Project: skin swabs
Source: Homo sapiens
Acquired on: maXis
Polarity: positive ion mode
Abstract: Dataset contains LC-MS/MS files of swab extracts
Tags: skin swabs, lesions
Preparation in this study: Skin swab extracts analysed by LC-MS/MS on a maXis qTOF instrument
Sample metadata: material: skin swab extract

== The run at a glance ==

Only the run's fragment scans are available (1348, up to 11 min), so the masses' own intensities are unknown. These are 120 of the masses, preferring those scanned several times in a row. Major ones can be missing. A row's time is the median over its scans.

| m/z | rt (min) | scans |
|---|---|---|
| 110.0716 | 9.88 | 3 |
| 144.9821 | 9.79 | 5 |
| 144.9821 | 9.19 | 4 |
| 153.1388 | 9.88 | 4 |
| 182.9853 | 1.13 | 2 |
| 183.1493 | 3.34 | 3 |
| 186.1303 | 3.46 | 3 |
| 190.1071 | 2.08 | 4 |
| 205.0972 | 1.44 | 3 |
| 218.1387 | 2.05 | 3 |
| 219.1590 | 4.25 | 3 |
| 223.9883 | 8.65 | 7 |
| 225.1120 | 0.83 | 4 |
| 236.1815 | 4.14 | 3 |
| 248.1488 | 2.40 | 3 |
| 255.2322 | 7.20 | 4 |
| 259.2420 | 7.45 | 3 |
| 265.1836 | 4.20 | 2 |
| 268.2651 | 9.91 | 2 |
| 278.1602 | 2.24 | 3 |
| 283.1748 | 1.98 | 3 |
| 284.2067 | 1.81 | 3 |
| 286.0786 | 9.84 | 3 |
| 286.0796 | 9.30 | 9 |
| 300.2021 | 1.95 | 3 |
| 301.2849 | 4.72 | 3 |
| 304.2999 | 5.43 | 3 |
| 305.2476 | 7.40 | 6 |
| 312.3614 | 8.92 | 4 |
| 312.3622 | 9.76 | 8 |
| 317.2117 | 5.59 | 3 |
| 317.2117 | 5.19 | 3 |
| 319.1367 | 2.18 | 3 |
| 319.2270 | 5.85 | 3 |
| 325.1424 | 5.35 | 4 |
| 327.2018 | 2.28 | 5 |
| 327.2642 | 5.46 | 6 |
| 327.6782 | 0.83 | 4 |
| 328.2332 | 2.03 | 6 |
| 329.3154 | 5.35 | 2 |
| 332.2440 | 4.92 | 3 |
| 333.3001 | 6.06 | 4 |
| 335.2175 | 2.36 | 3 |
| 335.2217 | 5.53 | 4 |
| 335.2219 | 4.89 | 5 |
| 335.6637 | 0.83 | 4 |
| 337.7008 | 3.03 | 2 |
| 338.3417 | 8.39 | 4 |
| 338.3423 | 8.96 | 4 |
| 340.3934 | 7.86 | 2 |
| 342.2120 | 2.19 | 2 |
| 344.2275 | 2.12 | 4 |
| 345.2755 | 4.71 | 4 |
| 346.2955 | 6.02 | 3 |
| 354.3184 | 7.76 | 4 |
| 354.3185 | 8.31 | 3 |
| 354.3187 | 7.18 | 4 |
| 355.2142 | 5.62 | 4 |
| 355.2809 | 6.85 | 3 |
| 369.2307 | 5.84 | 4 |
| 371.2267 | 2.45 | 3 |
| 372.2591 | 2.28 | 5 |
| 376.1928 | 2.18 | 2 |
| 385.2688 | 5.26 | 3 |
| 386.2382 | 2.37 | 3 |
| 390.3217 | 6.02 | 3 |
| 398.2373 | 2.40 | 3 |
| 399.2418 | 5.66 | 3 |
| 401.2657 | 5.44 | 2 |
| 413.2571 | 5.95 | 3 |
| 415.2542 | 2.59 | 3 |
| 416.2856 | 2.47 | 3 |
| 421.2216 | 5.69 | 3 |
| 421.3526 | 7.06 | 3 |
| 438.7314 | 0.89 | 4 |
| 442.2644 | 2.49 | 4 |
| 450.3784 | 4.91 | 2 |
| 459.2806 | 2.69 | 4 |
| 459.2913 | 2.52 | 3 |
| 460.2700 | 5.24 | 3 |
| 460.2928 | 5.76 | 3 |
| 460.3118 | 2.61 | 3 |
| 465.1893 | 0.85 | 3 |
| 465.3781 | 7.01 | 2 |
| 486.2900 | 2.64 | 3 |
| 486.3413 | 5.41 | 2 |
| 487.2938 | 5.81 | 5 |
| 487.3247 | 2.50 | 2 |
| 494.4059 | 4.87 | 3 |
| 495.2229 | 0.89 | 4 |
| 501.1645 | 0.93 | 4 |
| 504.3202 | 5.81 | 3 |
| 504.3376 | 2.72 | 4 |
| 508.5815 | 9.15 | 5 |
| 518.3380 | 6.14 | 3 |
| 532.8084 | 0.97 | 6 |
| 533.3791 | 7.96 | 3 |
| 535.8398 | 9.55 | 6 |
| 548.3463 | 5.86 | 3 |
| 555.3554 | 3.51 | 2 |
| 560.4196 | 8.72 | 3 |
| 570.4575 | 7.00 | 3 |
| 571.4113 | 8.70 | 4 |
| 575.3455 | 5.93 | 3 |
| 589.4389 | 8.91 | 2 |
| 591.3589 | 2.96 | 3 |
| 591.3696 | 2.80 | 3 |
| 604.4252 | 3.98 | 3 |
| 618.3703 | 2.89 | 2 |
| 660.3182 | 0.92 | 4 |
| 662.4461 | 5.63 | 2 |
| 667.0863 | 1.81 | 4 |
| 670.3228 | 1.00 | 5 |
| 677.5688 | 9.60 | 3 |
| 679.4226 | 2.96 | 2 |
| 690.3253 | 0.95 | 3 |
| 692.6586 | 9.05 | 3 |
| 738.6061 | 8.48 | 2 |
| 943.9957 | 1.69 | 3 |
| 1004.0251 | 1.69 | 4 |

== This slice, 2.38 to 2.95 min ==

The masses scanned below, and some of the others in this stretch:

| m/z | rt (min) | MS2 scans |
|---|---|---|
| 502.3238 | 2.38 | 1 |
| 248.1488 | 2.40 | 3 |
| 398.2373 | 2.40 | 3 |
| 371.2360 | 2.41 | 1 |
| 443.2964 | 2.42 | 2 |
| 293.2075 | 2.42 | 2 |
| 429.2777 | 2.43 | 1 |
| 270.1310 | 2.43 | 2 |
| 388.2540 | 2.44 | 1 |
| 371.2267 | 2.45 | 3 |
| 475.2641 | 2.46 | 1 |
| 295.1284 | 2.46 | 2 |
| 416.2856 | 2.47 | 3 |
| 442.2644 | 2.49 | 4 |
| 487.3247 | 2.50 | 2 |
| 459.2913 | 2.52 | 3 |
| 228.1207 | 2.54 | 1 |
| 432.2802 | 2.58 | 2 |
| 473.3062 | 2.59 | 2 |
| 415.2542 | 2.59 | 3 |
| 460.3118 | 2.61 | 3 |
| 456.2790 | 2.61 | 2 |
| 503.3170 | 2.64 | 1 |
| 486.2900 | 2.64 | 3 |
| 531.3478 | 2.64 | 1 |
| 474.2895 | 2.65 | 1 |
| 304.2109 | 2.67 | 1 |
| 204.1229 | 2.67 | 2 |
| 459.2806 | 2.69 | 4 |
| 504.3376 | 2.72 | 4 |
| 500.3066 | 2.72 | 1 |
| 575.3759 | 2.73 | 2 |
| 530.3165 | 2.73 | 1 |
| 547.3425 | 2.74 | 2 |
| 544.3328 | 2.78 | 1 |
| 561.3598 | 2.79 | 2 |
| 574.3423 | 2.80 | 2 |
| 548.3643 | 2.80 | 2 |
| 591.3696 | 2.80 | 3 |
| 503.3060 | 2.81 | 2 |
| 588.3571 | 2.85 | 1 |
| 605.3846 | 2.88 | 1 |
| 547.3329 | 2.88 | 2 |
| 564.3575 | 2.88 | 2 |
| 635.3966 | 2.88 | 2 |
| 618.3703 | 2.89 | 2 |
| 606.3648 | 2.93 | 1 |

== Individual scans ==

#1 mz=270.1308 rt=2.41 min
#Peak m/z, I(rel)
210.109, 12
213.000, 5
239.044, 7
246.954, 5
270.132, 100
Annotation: The ion is C11H21NNaO5+. This ion alone may not settle the call.

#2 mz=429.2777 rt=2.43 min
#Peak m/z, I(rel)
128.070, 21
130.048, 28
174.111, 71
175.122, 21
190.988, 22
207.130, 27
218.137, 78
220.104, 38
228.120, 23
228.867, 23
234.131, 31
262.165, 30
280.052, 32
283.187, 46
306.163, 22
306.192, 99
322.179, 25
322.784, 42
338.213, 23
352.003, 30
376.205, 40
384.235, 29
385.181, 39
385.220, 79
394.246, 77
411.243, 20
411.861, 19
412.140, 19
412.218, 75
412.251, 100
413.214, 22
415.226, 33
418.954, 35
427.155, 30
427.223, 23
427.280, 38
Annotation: Best ion formula, uncertain: C18H41N2O9+. This ion alone may not settle the call.

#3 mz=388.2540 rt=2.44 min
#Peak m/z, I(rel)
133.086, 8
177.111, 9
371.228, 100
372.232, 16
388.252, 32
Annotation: [M+NH4]+ of C16H34O9, probably Octaethylene glycol, OCCOCCOCCOCCOCCOCCOCCOCCO. Class: Organooxygen compounds.
Ranked candidates for C16H34O9 [M+NH4]+:
Octaethylene glycol, OCCOCCOCCOCCOCCOCCOCCOCCO (0.89)
not listed (0.11)
Peaks:
133.086 C6H13O3+
177.111 C8H17O4+
371.228 C16H35O9+ (loss of NH3)
388.252 C16H38NO9+ precursor

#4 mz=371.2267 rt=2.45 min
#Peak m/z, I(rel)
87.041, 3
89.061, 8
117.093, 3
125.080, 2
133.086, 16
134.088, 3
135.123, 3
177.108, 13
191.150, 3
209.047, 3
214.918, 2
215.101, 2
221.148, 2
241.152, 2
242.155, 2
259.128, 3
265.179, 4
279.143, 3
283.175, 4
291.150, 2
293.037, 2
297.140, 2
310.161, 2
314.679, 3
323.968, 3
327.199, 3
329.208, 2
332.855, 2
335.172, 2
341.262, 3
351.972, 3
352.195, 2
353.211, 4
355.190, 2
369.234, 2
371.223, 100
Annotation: Elutes with scan 3, and the two masses fit one molecule, C16H34O9, as [M+NH4]+ there and [M+H]+ here. That would make the ion C16H35O9+.

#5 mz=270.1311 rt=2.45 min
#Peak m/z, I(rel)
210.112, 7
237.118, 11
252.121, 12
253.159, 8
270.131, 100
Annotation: Likely formula C11H21NO5 ([M+Na]+, ion C11H21NNaO5+). This ion alone may not settle the call.
Peaks:
210.112 C11H16NO3+
252.121 C11H19NNaO4+ (loss of H2O)
270.131 C11H21NNaO5+ precursor

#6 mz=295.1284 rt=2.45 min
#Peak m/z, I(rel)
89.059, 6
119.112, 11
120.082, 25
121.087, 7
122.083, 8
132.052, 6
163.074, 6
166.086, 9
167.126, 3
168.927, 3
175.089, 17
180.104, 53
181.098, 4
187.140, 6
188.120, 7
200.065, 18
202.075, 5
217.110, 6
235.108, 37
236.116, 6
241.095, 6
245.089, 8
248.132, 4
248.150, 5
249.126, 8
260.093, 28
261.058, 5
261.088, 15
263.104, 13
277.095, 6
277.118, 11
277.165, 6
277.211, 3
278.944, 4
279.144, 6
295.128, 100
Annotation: The ion is C14H19N2O5+. Class: Carboxylic acids and derivatives.
Peaks:
89.059 C4H9O2+
120.082 C8H10N+ (loss of C6H9NO5)
163.074 C10H11O2+ (loss of C4H8N2O3)
166.086 C9H12NO2+ (loss of C5H7NO3)
181.098 C9H13N2O2+ (loss of C5H6O3)
235.108 C12H15N2O3+ (loss of C2H4O2)
241.095 C14H13N2O2+ (loss of 3 H2O)
249.126 C13H17N2O3+ (loss of CH2O2)
260.093 C14H14NO4+ (loss of H2O + NH3)
261.088 C13H13N2O4+
263.104 C13H15N2O4+ (loss of CH4O)
277.118 C14H17N2O4+ (loss of H2O)
295.128 C14H19N2O5+ precursor

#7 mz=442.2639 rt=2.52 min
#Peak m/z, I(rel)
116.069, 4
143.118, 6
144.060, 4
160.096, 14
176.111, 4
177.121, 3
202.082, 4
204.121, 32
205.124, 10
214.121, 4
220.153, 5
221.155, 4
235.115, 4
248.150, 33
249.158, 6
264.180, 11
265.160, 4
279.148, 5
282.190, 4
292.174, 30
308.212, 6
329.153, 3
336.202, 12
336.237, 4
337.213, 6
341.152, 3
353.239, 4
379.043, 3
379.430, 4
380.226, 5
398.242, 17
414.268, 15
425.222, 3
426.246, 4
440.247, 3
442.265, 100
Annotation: Likely formula C19H39NO10 ([M+H]+, ion C19H40NO10+). This scan alone may not settle the call.
Ranked candidates for C19H39NO10 [M+H]+:
O=CN(CCOCCOCCOCCO)CCOCCOCCOCCOCCO (in silico) (0.13)
not listed (0.87)
Peaks:
116.069 C5H10NO2+
160.096 C7H14NO3+
204.121 C9H18NO4+
214.121 C14H16NO+
220.153 C10H22NO4+
221.155 C14H21O2+
235.115 C10H19O6+
248.150 C11H22NO5+ (loss of C8H18O5)
264.180 C12H26NO5+ (loss of C7H14O5)
282.190 C12H28NO6+ (loss of C7H12O4)
292.174 C13H26NO6+ (loss of C6H14O4)
336.202 C15H30NO7+ (loss of C4H10O3)
336.237 C16H34NO6+ (loss of C3H6O4)
380.226 C17H34NO8+ (loss of C2H6O2)
398.242 C17H36NO9+ (loss of C2H4O)
414.268 C18H40NO9+ (loss of CO)
442.265 C19H40NO10+ precursor

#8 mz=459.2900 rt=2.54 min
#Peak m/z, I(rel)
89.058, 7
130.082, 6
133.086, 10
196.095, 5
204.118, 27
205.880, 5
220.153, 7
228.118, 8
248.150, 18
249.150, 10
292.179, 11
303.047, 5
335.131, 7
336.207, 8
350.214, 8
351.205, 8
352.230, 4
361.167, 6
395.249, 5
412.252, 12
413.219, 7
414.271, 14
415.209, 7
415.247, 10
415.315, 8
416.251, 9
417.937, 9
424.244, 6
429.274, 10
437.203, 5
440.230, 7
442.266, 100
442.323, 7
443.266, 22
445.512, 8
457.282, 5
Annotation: Appears at about the same time as scan 7, and together they fit one molecule, C19H39NO10, as [M+H]+ there and [M+NH4]+ here. The ion is then C19H43N2O10+.
Peaks:
89.058 C4H9O2+
133.086 C6H13O3+
196.095 C10H14NO3+
220.153 C10H22NO4+
248.150 C11H22NO5+
249.150 C15H21O3+
350.214 C16H32NO7+
351.205 C16H31O8+
352.230 C16H34NO7+ (loss of C3H9NO3)
412.252 C18H38NO9+ (loss of CH5NO)
414.271 C18H40NO9+ (loss of CH3NO)
416.251 C17H38NO10+ (loss of C2H5N)
442.266 C19H40NO10+ (loss of NH3)

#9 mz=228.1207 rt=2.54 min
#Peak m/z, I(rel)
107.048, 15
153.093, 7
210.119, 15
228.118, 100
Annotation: The ion is C9H19NNaO4+. This ion alone may not settle the call.

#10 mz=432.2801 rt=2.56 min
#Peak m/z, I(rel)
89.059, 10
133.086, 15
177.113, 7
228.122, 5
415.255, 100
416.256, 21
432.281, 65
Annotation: [M+NH4]+ of C18H38O10, probably Nonaethylene glycol, OCCOCCOCCOCCOCCOCCOCCOCCOCCO. Class: Organooxygen compounds.
Ranked candidates for C18H38O10 [M+NH4]+:
Nonaethylene glycol, OCCOCCOCCOCCOCCOCCOCCOCCOCCO (0.87)
not listed (0.13)
Peaks:
89.059 C4H9O2+
133.086 C6H13O3+
177.113 C8H17O4+
228.122 C11H18NO4+
415.255 C18H39O10+ (loss of NH3)
432.281 C18H42NO10+ precursor

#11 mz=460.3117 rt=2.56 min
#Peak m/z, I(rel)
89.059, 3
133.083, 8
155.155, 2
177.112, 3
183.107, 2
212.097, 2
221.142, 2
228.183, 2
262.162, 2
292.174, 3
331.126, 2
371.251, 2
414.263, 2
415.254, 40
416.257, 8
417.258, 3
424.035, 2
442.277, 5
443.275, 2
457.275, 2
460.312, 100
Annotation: Best ion formula, uncertain: C20H46NO10+. The call may need more than this one scan.
Peaks:
89.059 C4H9O2+
177.112 C8H17O4+
415.254 C18H39O10+ (loss of C2H7N)
460.312 C20H46NO10+ precursor

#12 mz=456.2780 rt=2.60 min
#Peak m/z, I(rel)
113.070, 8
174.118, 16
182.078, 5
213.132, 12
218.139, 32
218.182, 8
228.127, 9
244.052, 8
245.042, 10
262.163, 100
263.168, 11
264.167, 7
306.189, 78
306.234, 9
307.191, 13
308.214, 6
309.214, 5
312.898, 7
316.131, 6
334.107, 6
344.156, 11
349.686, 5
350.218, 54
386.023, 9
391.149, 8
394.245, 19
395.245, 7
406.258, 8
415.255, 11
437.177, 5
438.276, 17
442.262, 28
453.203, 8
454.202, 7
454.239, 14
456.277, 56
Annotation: Best ion formula, uncertain: C20H42NO10+. This ion alone may not settle the call.
Peaks:
218.139 C10H20NO4+
262.163 C12H24NO5+ (loss of C8H18O5)
306.189 C14H28NO6+ (loss of C6H14O4)
344.156 C12H26NO10+ (loss of C8H16)
350.218 C16H32NO7+ (loss of C4H10O3)
394.245 C18H36NO8+ (loss of C2H6O2)
415.255 C18H39O10+ (loss of C2H3N)
442.262 C19H40NO10+ (loss of CH2)
456.277 C20H42NO10+ precursor

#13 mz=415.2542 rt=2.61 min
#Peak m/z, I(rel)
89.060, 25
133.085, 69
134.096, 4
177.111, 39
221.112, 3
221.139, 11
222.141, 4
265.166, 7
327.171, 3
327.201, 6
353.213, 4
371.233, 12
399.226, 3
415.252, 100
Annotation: Comes out with scan 10, and the two masses fit one molecule, C18H38O10, as [M+NH4]+ there and [M+H]+ here. Tentative: Nonaethylene glycol (C18H38O10, [M+H]+), OCCOCCOCCOCCOCCOCCOCCOCCOCCO, or a close isomer. (Organic oxygen compounds / Organooxygen compounds).
Peaks:
89.060 C4H9O2+
133.085 C6H13O3+
177.111 C8H17O4+
221.139 C10H21O5+ (loss of C8H18O5)
265.166 C12H25O6+ (loss of C6H14O4)
327.201 C14H31O8+ (loss of C4H8O2)
415.252 C18H39O10+ precursor

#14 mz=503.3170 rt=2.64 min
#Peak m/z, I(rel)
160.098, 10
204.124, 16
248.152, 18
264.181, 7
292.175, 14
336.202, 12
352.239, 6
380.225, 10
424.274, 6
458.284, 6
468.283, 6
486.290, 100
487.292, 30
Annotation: Candidate ion formulas, none certain: C27H43N4O5+, score 0.11. Losses from the precursor: NH3 to 486.290.

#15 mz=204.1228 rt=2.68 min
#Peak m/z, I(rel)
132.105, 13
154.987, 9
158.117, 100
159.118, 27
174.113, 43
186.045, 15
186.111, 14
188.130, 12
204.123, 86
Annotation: The ion is C9H18NO4+. Class: Carboxylic acids and derivatives.
Peaks:
158.117 C8H16NO2+ (loss of CH2O2)
174.113 C8H16NO3+ (loss of CH2O)
186.111 C9H16NO3+ (loss of H2O)
204.123 C9H18NO4+ precursor

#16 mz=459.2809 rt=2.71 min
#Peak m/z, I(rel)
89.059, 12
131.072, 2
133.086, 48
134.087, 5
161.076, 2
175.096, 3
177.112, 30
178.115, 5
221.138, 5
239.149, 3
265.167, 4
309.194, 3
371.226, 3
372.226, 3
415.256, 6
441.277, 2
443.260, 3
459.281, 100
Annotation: Formula C20H42O11, ion [M+H]+. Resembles decaethylene glycol (OCCOCCOCCOCCOCCOCCOCCOCCOCCOCCO) but not peak for peak; possibly an isomer. (Organooxygen compounds).
Peaks:
89.059 C4H9O2+
131.072 C6H11O3+
133.086 C6H13O3+
175.096 C8H15O4+
177.112 C8H17O4+
221.138 C10H21O5+
239.149 C10H23O6+
265.167 C12H25O6+ (loss of C8H18O5)
371.226 C16H35O9+ (loss of C4H8O2)
415.256 C18H39O10+ (loss of C2H4O)
459.281 C20H43O11+ precursor

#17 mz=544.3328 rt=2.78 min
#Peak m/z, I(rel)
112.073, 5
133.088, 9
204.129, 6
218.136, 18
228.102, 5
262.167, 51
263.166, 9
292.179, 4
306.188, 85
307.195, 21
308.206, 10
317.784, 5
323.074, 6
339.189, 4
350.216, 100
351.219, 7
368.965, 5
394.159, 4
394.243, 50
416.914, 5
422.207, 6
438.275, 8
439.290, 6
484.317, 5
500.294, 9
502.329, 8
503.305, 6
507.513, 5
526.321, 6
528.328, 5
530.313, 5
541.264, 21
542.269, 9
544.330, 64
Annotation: The ion is C24H50NO12+. This ion alone may not settle the call.
Peaks:
228.102 C14H14NO2+
262.167 C12H24NO5+
306.188 C14H28NO6+
308.206 C14H30NO6+
350.216 C16H32NO7+ (loss of C8H18O5)
394.243 C18H36NO8+ (loss of C6H14O4)
439.290 C21H43O9+ (loss of C3H7NO3)
503.305 C22H47O12+ (loss of C2H3N)
526.321 C24H48NO11+ (loss of H2O)
530.313 C23H48NO12+ (loss of CH2)
544.330 C24H50NO12+ precursor

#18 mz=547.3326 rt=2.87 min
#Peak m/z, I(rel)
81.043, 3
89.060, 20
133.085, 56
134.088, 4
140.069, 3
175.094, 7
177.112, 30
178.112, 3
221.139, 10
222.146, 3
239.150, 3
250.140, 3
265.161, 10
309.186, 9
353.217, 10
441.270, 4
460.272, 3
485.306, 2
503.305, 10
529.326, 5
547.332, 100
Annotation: The ion is C24H51O13+. Class: Organooxygen compounds.
Peaks:
89.060 C4H9O2+
133.085 C6H13O3+
177.112 C8H17O4+
221.139 C10H21O5+
239.150 C10H23O6+
265.161 C19H21O+
353.217 C16H33O8+ (loss of C8H18O5)
441.270 C20H41O10+ (loss of C4H10O3)
503.305 C22H47O12+ (loss of C2H4O)
529.326 C24H49O12+ (loss of H2O)
547.332 C24H51O13+ precursor

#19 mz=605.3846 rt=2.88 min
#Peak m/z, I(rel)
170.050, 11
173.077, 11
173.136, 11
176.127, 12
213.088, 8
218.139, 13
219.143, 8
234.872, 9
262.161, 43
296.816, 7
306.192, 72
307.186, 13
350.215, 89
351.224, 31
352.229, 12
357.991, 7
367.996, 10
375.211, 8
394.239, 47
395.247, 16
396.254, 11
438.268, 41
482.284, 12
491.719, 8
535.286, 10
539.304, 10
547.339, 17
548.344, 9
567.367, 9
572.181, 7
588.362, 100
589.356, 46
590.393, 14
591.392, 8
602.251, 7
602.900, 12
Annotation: The ion is C26H57N2O13+. This ion alone may not settle the call.
Peaks:
176.127 C8H18NO3+
213.088 C9H13N2O4+
218.139 C10H20NO4+
306.192 C14H28NO6+
307.186 C13H27N2O6+
396.254 C18H38NO8+
547.339 C23H51N2O12+ (loss of C3H6O)
588.362 C26H54NO13+ (loss of NH3)
589.356 C25H53N2O13+ (loss of CH4)

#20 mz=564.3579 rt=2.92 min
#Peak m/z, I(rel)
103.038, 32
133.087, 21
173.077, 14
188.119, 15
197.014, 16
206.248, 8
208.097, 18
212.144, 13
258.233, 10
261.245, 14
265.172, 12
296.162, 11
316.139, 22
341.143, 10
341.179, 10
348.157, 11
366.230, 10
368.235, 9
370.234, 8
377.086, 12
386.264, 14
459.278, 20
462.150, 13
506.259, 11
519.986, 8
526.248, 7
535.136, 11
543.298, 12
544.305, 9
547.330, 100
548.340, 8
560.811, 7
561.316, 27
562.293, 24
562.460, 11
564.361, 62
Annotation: [M+NH4]+ of C24H50O13, probably dodecaethylene glycol, OCCOCCOCCOCCOCCOCCOCCOCCOCCOCCOCCOCCO. Class: Organooxygen compounds. This scan alone may not settle the call.
Ranked candidates for C24H50O13 [M+NH4]+:
dodecaethylene glycol, OCCOCCOCCOCCOCCOCCOCCOCCOCCOCCOCCOCCO (0.89)
not listed (0.11)
Peaks:
103.038 C4H7O3+
133.087 C6H13O3+
208.097 C11H14NO3+
212.144 C15H18N+
459.278 C20H43O11+ (loss of C4H11NO2)
547.330 C24H51O13+ (loss of NH3)
564.361 C24H54NO13+ precursor

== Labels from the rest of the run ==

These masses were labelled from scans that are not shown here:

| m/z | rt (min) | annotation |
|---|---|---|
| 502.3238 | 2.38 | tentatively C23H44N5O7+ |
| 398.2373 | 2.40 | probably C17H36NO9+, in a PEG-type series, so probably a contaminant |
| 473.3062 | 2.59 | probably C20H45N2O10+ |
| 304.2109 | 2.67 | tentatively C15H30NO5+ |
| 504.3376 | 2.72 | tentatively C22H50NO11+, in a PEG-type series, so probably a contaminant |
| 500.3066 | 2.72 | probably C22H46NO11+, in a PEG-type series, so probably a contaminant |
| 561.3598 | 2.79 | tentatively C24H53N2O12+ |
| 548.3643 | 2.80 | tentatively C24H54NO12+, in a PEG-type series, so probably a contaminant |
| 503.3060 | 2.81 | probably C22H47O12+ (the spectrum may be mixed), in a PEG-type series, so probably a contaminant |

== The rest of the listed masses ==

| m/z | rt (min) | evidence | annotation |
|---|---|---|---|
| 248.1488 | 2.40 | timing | probably [M+H]+ of the molecule that gives 270.1310 (C11H21NO5) |
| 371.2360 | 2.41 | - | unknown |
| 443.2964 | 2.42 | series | probably a PEG-type polymer or detergent, in a series with steps of C2H4O |
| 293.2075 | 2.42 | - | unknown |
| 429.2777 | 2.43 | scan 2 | tentatively C18H41N2O9+ |
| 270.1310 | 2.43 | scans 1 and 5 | probably C11H21NO5 [M+Na]+ |
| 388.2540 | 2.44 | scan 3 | likely Octaethylene glycol, C16H34O9 [M+NH4]+, usually a lab contaminant |
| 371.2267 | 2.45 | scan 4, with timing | probably [M+H]+ of the molecule that gives 388.2540 (likely Octaethylene glycol), usually a lab contaminant |
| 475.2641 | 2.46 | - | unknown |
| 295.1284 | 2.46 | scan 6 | C14H19N2O5+ |
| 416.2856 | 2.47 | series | probably a PEG-type polymer or detergent, in a series with steps of C2H4O |
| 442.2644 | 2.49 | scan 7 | probably C19H39NO10 [M+H]+, in a PEG-type series, so probably a contaminant |
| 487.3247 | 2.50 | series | probably a PEG-type polymer or detergent, in a series with steps of C2H4O |
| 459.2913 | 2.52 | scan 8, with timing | probably [M+NH4]+ of the molecule that gives 442.2644 (C19H39NO10), in a PEG-type series, so probably a contaminant |
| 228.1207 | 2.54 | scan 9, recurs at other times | probably C9H19NNaO4+ (perhaps background, or a peak's tail) |
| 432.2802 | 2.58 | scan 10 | likely Nonaethylene glycol, C18H38O10 [M+NH4]+, usually a lab contaminant |
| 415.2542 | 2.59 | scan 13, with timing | probably [M+H]+ of the molecule that gives 432.2802 (likely Nonaethylene glycol), usually a lab contaminant |
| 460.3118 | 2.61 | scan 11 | tentatively C20H46NO10+, in a PEG-type series, so probably a contaminant |
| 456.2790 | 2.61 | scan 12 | tentatively C20H42NO10+, in a PEG-type series, so probably a contaminant |
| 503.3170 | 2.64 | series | probably a PEG-type polymer or detergent, in a series with steps of C2H4O |
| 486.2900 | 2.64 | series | probably a PEG-type polymer or detergent, in a series with steps of C2H4O |
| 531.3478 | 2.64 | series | probably a PEG-type polymer or detergent, in a series with steps of C2H4O |
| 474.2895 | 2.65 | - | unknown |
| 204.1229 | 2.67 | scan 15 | C9H18NO4+ |
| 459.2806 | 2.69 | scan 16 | tentatively decaethylene glycol or an isomer, C20H42O11 [M+H]+, usually a lab contaminant |
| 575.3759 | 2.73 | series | probably a PEG-type polymer or detergent, in a series with steps of C2H4O |
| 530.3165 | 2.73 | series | probably a PEG-type polymer or detergent, in a series with steps of C2H4O |
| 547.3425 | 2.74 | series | probably a PEG-type polymer or detergent, in a series with steps of C2H4O |
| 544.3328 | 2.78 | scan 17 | probably C24H50NO12+, in a PEG-type series, so probably a contaminant |
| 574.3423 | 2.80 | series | probably a PEG-type polymer or detergent, in a series with steps of C2H4O |
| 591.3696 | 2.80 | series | probably a PEG-type polymer or detergent, in a series with steps of C2H4O |
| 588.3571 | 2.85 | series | probably a PEG-type polymer or detergent, in a series with steps of C2H4O |
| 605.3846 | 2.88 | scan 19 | probably C26H57N2O13+ |
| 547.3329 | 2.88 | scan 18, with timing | probably [M+H]+ of the molecule that gives 564.3575 (likely dodecaethylene glycol), usually a lab contaminant |
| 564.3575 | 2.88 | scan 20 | likely dodecaethylene glycol, C24H50O13 [M+NH4]+, usually a lab contaminant |
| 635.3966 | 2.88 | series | probably a PEG-type polymer or detergent, in a series with steps of C2H4O |
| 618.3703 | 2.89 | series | probably a PEG-type polymer or detergent, in a series with steps of C2H4O |
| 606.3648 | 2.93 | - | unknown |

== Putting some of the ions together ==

- At 2.43 min, 2 masses probably come from one molecule, C11H21NO5: 270.1310 [M+Na]+ and 248.1488 [M+H]+.
- At 2.44 min, 2 masses probably come from one molecule, likely Octaethylene glycol (C16H34O9), usually a lab contaminant: 388.2540 [M+NH4]+ and 371.2267 [M+H]+.
- At 2.49 min, 2 masses probably come from one molecule, C19H39NO10, in a PEG-type series, so probably a contaminant: 442.2644 [M+H]+ and 459.2913 [M+NH4]+.
- At 2.58 min, 2 masses probably come from one molecule, likely Nonaethylene glycol (C18H38O10), usually a lab contaminant: 432.2802 [M+NH4]+ and 415.2542 [M+H]+.
- At 2.88 min, 2 masses probably come from one molecule, likely dodecaethylene glycol (C24H50O13), usually a lab contaminant: 564.3575 [M+NH4]+ and 547.3329 [M+H]+.